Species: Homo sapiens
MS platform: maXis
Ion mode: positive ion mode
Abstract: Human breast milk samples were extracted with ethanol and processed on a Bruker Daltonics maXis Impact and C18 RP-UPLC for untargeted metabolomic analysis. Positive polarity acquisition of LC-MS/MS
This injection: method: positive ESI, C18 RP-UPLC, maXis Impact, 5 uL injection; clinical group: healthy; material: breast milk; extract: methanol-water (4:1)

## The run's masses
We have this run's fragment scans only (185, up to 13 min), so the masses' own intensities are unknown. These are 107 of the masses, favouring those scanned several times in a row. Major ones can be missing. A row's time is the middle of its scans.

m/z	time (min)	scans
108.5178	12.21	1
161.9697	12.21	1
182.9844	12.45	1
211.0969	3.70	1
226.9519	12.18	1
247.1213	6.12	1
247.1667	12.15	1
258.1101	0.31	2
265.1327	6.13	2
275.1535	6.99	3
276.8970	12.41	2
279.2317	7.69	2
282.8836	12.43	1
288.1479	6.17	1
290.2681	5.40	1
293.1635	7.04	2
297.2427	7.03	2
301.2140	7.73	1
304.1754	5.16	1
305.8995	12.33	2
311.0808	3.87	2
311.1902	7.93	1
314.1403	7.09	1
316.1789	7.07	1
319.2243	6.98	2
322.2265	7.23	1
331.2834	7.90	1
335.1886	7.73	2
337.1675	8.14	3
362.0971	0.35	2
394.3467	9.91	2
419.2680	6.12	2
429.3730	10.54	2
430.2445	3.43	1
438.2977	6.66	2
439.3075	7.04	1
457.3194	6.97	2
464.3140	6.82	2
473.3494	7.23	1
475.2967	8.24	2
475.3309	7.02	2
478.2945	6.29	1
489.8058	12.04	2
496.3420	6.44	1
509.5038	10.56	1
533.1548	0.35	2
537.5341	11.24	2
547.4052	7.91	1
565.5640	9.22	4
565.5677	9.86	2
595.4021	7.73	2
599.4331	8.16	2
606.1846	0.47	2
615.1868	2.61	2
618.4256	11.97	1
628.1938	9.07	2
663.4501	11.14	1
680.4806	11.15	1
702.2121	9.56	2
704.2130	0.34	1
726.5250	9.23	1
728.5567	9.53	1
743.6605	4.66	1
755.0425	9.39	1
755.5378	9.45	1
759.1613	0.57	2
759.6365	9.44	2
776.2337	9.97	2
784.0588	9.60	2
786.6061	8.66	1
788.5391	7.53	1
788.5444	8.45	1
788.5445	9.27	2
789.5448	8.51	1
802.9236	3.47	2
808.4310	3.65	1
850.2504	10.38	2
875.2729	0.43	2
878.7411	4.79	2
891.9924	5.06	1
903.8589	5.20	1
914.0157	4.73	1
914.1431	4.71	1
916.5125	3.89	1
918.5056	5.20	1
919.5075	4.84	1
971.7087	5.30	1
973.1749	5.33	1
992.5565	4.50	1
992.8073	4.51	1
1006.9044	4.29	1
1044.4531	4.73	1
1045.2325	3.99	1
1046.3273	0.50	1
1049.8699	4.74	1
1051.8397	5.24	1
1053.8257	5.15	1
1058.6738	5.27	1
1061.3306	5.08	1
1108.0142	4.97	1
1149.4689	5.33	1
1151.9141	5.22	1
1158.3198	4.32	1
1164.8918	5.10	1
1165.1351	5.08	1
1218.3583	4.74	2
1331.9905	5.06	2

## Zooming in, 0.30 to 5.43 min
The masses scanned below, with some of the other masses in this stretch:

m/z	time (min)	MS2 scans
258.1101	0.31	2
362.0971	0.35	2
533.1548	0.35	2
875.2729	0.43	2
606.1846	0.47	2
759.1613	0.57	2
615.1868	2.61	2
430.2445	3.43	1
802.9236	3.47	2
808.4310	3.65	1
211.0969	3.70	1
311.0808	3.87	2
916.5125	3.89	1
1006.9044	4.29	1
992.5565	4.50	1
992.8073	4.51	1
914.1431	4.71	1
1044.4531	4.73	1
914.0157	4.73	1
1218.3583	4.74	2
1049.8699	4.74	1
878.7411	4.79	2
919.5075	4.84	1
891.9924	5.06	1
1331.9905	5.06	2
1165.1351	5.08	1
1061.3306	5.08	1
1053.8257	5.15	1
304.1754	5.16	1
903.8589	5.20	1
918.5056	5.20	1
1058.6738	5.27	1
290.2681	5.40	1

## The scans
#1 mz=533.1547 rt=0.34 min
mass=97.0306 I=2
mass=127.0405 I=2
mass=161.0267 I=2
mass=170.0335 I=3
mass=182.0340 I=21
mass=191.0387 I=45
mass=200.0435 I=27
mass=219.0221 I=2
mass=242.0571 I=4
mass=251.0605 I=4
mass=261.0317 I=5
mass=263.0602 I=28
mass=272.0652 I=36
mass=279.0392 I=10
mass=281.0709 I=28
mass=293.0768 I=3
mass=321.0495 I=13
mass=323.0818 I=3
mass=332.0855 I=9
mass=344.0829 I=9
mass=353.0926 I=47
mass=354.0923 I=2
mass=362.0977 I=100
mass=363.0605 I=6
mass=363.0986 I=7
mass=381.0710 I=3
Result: Precursor loses C6H12O6 to 353.0926. Candidate ion formulas, none certain: C20H29N4O11S+ 0.14. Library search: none.

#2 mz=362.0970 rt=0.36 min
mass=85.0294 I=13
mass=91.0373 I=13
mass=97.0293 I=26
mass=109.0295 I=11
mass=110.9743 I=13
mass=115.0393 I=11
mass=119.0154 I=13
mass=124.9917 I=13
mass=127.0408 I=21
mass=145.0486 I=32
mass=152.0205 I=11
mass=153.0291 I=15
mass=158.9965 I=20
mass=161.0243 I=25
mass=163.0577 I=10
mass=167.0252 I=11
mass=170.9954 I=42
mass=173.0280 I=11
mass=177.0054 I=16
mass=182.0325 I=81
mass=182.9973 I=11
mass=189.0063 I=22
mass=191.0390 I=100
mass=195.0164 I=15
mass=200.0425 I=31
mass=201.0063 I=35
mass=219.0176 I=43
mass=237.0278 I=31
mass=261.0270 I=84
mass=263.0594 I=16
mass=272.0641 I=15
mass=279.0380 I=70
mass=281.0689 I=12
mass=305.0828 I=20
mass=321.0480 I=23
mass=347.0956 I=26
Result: Precursor loses C6H12O6 to 182.0325. Fragments with one fitting formula: 153.0291 C6H5N2O3+, 115.0393 C5H7O3+. Formula: undetermined. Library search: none.

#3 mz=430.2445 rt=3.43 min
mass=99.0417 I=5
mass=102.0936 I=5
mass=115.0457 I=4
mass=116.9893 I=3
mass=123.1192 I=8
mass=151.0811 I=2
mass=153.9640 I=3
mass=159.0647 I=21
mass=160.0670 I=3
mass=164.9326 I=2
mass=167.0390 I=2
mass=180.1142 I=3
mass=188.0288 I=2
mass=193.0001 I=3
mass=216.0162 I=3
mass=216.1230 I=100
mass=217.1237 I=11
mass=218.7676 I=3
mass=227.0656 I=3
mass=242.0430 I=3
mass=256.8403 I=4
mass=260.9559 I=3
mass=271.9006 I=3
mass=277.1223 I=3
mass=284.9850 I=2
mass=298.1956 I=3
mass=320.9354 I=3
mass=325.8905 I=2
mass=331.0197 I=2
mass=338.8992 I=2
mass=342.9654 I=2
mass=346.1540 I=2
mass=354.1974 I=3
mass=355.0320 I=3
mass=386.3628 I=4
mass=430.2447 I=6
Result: Best ion formula, uncertain: C21H36NO8+. A better scan would help confirm this. Estimated probability 0.79.
Peak formulas, by exact mass: 159.0647 C7H11O4+ | 216.1230 C10H18NO4+ | 430.2447 C21H36NO8+ precursor

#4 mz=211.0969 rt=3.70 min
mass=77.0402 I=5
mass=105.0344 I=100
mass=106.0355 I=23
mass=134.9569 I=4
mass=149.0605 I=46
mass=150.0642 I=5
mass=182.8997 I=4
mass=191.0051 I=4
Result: [M+H]+ of C11H14O4; best candidate, uncertain: 2-(2-Hydroxyethoxy)ethyl benzoate, O=C(OCCOCCO)c1ccccc1. Estimated probability 0.66. Likely class: Benzene and substituted derivatives. A better scan would help confirm this.
Peak formulas, by exact mass: 105.0344 C7H5O+ | 149.0605 C9H9O2+ (loss of C2H6O2)
Chance of each structure for C11H14O4 [M+H]+: 2-(2-Hydroxyethoxy)ethyl benzoate, O=C(OCCOCCO)c1ccccc1: 66% | not listed: 34%

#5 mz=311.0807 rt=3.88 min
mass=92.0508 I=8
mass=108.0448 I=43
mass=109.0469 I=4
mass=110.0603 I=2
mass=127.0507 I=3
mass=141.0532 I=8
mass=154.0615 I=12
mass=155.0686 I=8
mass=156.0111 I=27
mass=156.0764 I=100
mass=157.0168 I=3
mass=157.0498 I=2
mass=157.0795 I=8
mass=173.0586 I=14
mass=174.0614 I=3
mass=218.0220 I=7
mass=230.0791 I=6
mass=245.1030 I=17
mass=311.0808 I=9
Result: [M+H]+ of C12H14N4O4S, probably Sulfadimethoxine, COc1cc(NS(=O)(=O)c2ccc(N)cc2)nc(OC)n1. Estimated probability 0.78.
Peak formulas, by exact mass: 108.0448 C6H6NO+ | 154.0615 C6H8N3O2+ (*Nc1cc(OC)nc(OC)n1) | 156.0111 C6H6NO2S+ (*S(=O)(=O)c1ccc(N)cc1) | 156.0764 C6H10N3O2+ (*Nc1cc(OC)nc(OC)n1) | 173.0586 C9H7N3O+• | 218.0220 C6H8N3O4S+ (*S(=O)(=O)Nc1cc(OC)nc(OC)n1) | 245.1030 C12H13N4O2+ (loss of H2O2S) | 311.0808 C12H15N4O4S+ precursor
Chance of each structure for C12H14N4O4S [M+H]+: Sulfadimethoxine, COc1cc(NS(=O)(=O)c2ccc(N)cc2)nc(OC)n1: 78% | sulphamoprine, COc1cc(OC)nc(NS(=O)(=O)c2ccc(N)cc2)n1: 9% | Sulfadoxine, COc1ncnc(NS(=O)(=O)c2ccc(N)cc2)c1OC: 5% | not listed: 8%

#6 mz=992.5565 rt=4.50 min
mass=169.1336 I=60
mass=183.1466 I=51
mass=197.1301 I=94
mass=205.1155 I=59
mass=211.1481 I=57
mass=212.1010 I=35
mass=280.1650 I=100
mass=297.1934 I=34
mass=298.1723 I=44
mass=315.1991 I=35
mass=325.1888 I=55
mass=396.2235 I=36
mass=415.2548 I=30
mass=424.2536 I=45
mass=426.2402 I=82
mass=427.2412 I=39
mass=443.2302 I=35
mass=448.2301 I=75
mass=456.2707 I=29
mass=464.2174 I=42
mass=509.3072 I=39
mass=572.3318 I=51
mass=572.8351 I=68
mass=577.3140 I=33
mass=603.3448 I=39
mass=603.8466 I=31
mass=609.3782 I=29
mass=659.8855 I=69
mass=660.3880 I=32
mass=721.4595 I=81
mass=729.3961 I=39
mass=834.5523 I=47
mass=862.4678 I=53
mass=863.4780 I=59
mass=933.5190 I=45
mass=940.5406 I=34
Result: Fragments with one fitting formula: 169.1336 C9H17N2O+. Formula: undetermined. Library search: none.

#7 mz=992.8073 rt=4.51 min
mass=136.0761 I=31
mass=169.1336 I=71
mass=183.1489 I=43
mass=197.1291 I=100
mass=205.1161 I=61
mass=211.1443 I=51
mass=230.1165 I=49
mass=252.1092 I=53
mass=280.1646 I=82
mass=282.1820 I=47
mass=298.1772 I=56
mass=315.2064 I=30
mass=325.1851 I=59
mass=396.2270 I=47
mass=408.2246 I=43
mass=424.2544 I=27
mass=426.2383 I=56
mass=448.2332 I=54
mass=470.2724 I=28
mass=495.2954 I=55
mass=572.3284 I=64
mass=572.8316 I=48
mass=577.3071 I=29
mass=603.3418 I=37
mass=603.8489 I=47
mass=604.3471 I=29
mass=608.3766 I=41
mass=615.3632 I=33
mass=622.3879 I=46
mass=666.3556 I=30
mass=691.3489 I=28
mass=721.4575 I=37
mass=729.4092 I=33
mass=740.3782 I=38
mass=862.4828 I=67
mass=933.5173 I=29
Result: Fragments with one fitting formula: 169.1336 C9H17N2O+, 136.0761 C8H10NO+. Commonly read as 136.0761 (tyrosine immonium), though other structures fit. Formula: undetermined. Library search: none.

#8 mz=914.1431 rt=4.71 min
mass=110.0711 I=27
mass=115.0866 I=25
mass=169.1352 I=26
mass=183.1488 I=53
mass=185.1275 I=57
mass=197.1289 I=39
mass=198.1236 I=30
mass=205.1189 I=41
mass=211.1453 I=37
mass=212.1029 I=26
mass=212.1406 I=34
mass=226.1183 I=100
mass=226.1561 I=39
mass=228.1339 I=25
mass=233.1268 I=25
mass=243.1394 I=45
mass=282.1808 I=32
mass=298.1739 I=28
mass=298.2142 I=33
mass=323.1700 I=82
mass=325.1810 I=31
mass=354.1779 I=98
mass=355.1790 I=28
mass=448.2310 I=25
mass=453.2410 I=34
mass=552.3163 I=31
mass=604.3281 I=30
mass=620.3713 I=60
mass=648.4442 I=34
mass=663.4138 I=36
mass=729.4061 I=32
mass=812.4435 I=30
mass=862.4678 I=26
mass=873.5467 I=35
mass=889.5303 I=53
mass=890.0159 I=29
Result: Fragments with one fitting formula: 115.0866 C5H11N2O+, 110.0711 C5H8N3+. Commonly read as 110.0711 (histidine immonium), though other structures fit. Formula: undetermined. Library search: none.

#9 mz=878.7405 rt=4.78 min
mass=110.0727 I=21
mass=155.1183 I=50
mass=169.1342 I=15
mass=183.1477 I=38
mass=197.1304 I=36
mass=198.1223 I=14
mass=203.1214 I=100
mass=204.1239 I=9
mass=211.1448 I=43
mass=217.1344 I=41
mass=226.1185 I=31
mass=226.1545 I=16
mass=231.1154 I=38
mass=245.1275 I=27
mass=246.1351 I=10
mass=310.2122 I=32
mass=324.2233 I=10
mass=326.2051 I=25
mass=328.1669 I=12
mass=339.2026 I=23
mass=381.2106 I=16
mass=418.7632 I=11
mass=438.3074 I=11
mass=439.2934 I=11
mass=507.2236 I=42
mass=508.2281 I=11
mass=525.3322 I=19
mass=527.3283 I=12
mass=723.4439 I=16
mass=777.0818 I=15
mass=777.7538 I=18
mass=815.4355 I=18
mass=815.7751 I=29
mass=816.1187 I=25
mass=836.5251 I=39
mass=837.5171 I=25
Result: Fragments with one fitting formula: 169.1342 C9H17N2O+, 155.1183 C8H15N2O+. Formula: undetermined. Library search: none.

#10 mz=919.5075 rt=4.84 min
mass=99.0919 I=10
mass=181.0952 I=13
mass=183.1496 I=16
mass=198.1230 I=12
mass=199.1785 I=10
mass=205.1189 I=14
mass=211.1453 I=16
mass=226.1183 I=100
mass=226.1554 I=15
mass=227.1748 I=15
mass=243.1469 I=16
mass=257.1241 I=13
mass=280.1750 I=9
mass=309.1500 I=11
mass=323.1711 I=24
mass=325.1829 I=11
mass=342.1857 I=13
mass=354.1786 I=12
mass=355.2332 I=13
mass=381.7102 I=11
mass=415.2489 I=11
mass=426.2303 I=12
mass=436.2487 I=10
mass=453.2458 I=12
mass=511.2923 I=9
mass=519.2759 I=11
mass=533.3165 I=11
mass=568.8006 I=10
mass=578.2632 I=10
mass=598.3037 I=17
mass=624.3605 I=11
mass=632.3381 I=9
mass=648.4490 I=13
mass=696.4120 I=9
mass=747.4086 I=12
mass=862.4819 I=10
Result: Best ion formula, uncertain: C51H67N8O8+. A better scan would help confirm this. Estimated probability 0.75.
Peak formulas, by exact mass: 99.0919 C5H11N2+ | 183.1496 C10H19N2O+ | 198.1230 C9H16N3O2+ | 226.1183 C10H16N3O3+ | 226.1554 C11H20N3O2+ | 227.1748 C12H23N2O2+ | 280.1750 C12H26NO6+ | 325.1829 C10H25N6O6+ | 624.3605 C42H46N3O2+ | 696.4120 C41H54N5O5+ | 862.4819 C49H64N7O7+ (loss of C2H3NO)
Chance of each structure for C51H66N8O8 [M+H]+: CCn1c(-c2cnccc2COC)c2c3cc(ccc31)-c1cc(O)cc(c1)CC(NC(=O)C(C(C)C)N(C)C(=O)C1CCN(C(=O)C3CN3C)C1)C(=O)N1CCCC(N1)C(=O)OCC(C)(C)C2: 6% | CCn1c(-c2cccnc2C(C)OC)c2c3cc(ccc31)-c1cc(O)cc(c1)CC(NC(=O)C(C(C)C)N(C)C(=O)C1CCN(C(=O)C3CN3)C1)C(=O)N1CCCC(N1)C(=O)OCC(C)(C)C2: 5% | C=NCCC(=O)N1CCC(C(=O)N(C)C(C(=O)NC2Cc3cc(O)cc(c3)-c3ccc4c(c3)c(c(-c3cnccc3COC)n4CC)CC(C)(C)COC(=O)C3CCCN(N3)C2=O)C(C)C)C1: 4% | CCn1c(-c2cnccc2COC)c2c3cc(ccc31)-c1cc(O)cc(c1)CC(NC(=O)C(C(C)C)N(C)C(=O)C1CCN(C(=O)C3CN3)CC1)C(=O)N1CCCC(N1)C(=O)OCC(C)(C)C2: 4% | CCn1c(-c2cnccc2COC)c2c3cc(ccc31)-c1cc(O)cc(c1)CC(NC(=O)C(C(C)C)N(C)C(=O)C1CCN(C(=O)N3CC3C)C1)C(=O)N1CCCC(N1)C(=O)OCC(C)(C)C2: 4% | not listed: 77%

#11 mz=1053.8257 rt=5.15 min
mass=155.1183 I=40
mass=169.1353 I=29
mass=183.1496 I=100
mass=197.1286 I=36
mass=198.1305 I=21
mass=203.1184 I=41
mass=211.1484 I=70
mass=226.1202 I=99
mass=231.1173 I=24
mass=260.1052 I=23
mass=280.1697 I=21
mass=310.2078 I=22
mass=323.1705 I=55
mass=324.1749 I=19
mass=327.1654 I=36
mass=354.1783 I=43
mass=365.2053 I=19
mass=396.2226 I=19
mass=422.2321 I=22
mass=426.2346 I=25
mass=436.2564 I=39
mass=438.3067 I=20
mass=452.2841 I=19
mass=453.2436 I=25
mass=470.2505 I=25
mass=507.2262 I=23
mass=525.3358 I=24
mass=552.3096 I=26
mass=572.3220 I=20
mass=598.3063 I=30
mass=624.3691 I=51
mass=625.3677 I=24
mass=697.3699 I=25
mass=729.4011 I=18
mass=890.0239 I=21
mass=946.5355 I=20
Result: Fragments with one fitting formula: 155.1183 C8H15N2O+. Formula: undetermined. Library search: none.

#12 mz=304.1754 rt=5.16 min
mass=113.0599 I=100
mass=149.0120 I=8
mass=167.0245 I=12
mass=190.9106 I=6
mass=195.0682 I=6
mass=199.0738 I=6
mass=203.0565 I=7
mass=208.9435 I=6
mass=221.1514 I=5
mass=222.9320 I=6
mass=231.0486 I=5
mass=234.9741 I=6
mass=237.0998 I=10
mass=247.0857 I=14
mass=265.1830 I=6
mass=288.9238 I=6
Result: [M+NH4]+ of C14H22O6; best candidate, uncertain: C=C(C)C(=O)OCCOCCOCCOC(=O)C(=C)C. A better scan would help confirm this. Estimated probability 0.51.
Peak formulas, by exact mass: 113.0599 C6H9O2+
Chance of each structure for C14H22O6 [M+NH4]+: C=C(C)C(=O)OCCOCCOCCOC(=O)C(=C)C: 51% | not listed: 49%

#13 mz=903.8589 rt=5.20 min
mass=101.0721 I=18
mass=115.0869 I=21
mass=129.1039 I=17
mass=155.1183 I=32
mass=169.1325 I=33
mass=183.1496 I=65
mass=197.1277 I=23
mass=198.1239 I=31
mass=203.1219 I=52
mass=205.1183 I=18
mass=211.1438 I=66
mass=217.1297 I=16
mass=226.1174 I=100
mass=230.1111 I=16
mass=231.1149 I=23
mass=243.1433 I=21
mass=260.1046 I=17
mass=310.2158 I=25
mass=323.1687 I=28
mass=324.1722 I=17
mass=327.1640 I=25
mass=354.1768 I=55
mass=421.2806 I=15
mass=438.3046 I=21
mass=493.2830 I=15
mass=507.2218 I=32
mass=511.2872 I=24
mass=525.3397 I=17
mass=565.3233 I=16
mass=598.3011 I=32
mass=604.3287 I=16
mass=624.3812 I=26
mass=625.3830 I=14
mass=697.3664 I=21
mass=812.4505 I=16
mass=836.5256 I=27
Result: Fragments with one fitting formula: 155.1183 C8H15N2O+, 115.0869 C5H11N2O+. Formula: undetermined. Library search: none.

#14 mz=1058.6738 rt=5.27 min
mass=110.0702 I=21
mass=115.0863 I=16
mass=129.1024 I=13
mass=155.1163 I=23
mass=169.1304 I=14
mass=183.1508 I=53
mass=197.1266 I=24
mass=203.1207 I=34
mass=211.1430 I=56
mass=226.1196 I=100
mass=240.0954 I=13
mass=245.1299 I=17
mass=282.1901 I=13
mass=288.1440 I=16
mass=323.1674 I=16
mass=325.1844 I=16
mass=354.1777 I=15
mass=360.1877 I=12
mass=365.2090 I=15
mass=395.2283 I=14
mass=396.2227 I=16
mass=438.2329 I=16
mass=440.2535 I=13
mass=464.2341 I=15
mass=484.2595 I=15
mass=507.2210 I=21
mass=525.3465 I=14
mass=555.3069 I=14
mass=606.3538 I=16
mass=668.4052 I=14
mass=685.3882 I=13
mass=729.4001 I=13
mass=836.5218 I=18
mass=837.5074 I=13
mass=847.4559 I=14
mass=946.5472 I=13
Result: [M+Na]+ of C53H93N7O13; a weak lead is CCC(C)CCCCCCCCC1CC(O)=NC(CCC(=O)O)C(O)=NC(CC(C)C)C(O)=NC(CC(C)C)C(O)=NC(C(C)C)C(O)=NC(CC(=O)O)C(O)=NC(CC(C)C)C(O)=NC(CC(C)C)C(=O)O1 or something close to it. Estimated probability 0.50. Likely class: Peptidomimetics.
Peak formulas, by exact mass: 115.0863 C5H11N2O+ | 129.1024 C6H13N2O+ | 169.1304 C7H18N2NaO+ | 197.1266 C8H18N2NaO2+ | 240.0954 C8H15N3NaO4+ | 847.4559 C40H66N5NaO13+• | 946.5472 C45H77N7NaO13+

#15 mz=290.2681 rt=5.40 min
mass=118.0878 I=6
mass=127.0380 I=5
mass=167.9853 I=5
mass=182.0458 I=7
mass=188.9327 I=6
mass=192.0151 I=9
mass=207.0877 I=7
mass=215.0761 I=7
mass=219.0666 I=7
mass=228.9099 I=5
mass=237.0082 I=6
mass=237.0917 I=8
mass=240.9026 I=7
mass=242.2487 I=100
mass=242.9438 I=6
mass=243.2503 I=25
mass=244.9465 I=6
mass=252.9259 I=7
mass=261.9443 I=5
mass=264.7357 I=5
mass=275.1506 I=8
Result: Best ion formula, uncertain: C16H36NO3+. A better scan would help confirm this. Estimated probability 0.83.
Peak formulas, by exact mass: 242.2487 C15H32NO+ (loss of CH4O2)

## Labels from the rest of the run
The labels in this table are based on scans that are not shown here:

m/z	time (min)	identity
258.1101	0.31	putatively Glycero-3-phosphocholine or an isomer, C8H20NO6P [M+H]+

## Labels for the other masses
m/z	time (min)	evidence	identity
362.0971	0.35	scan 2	not assigned
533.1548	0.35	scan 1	not assigned
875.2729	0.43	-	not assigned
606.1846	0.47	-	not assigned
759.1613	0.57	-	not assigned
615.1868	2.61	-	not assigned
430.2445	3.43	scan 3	tentatively C21H36NO8+
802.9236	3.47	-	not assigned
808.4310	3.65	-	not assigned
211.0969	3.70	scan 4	tentatively 2-(2-Hydroxyethoxy)ethyl benzoate, C11H14O4 [M+H]+, usually a lab contaminant
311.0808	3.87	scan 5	likely Sulfadimethoxine, C12H14N4O4S [M+H]+, often an added standard
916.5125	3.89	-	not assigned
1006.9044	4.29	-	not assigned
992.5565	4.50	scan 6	not assigned
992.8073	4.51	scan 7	not assigned
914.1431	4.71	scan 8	not assigned
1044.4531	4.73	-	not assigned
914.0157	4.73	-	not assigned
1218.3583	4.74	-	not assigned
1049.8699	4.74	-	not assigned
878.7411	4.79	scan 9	not assigned
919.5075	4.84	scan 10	tentatively C51H67N8O8+
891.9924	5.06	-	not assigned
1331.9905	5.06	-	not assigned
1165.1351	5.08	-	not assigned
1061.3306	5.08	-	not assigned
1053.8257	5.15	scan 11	not assigned
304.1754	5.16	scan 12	tentatively C=C(C)C(=O)OCCOCCOCCOC(=O)C(=C)C, C14H22O6 [M+NH4]+, usually a lab contaminant
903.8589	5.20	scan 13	not assigned
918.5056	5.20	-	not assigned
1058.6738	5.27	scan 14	tentatively CCC(C)CCCCCCCCC1CC(O)=NC(CCC(=O)O)C(O)=NC(CC(C)C)C(O)=NC(CC(C)C)C(O)=NC(C(C)C)C(O)=NC(CC(=O)O)C(O)=NC(CC(C)C)C(O)=NC(CC(C)C)C(=O)O1 or an isomer, C53H93N7O13 [M+Na]+
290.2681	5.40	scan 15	tentatively C16H36NO3+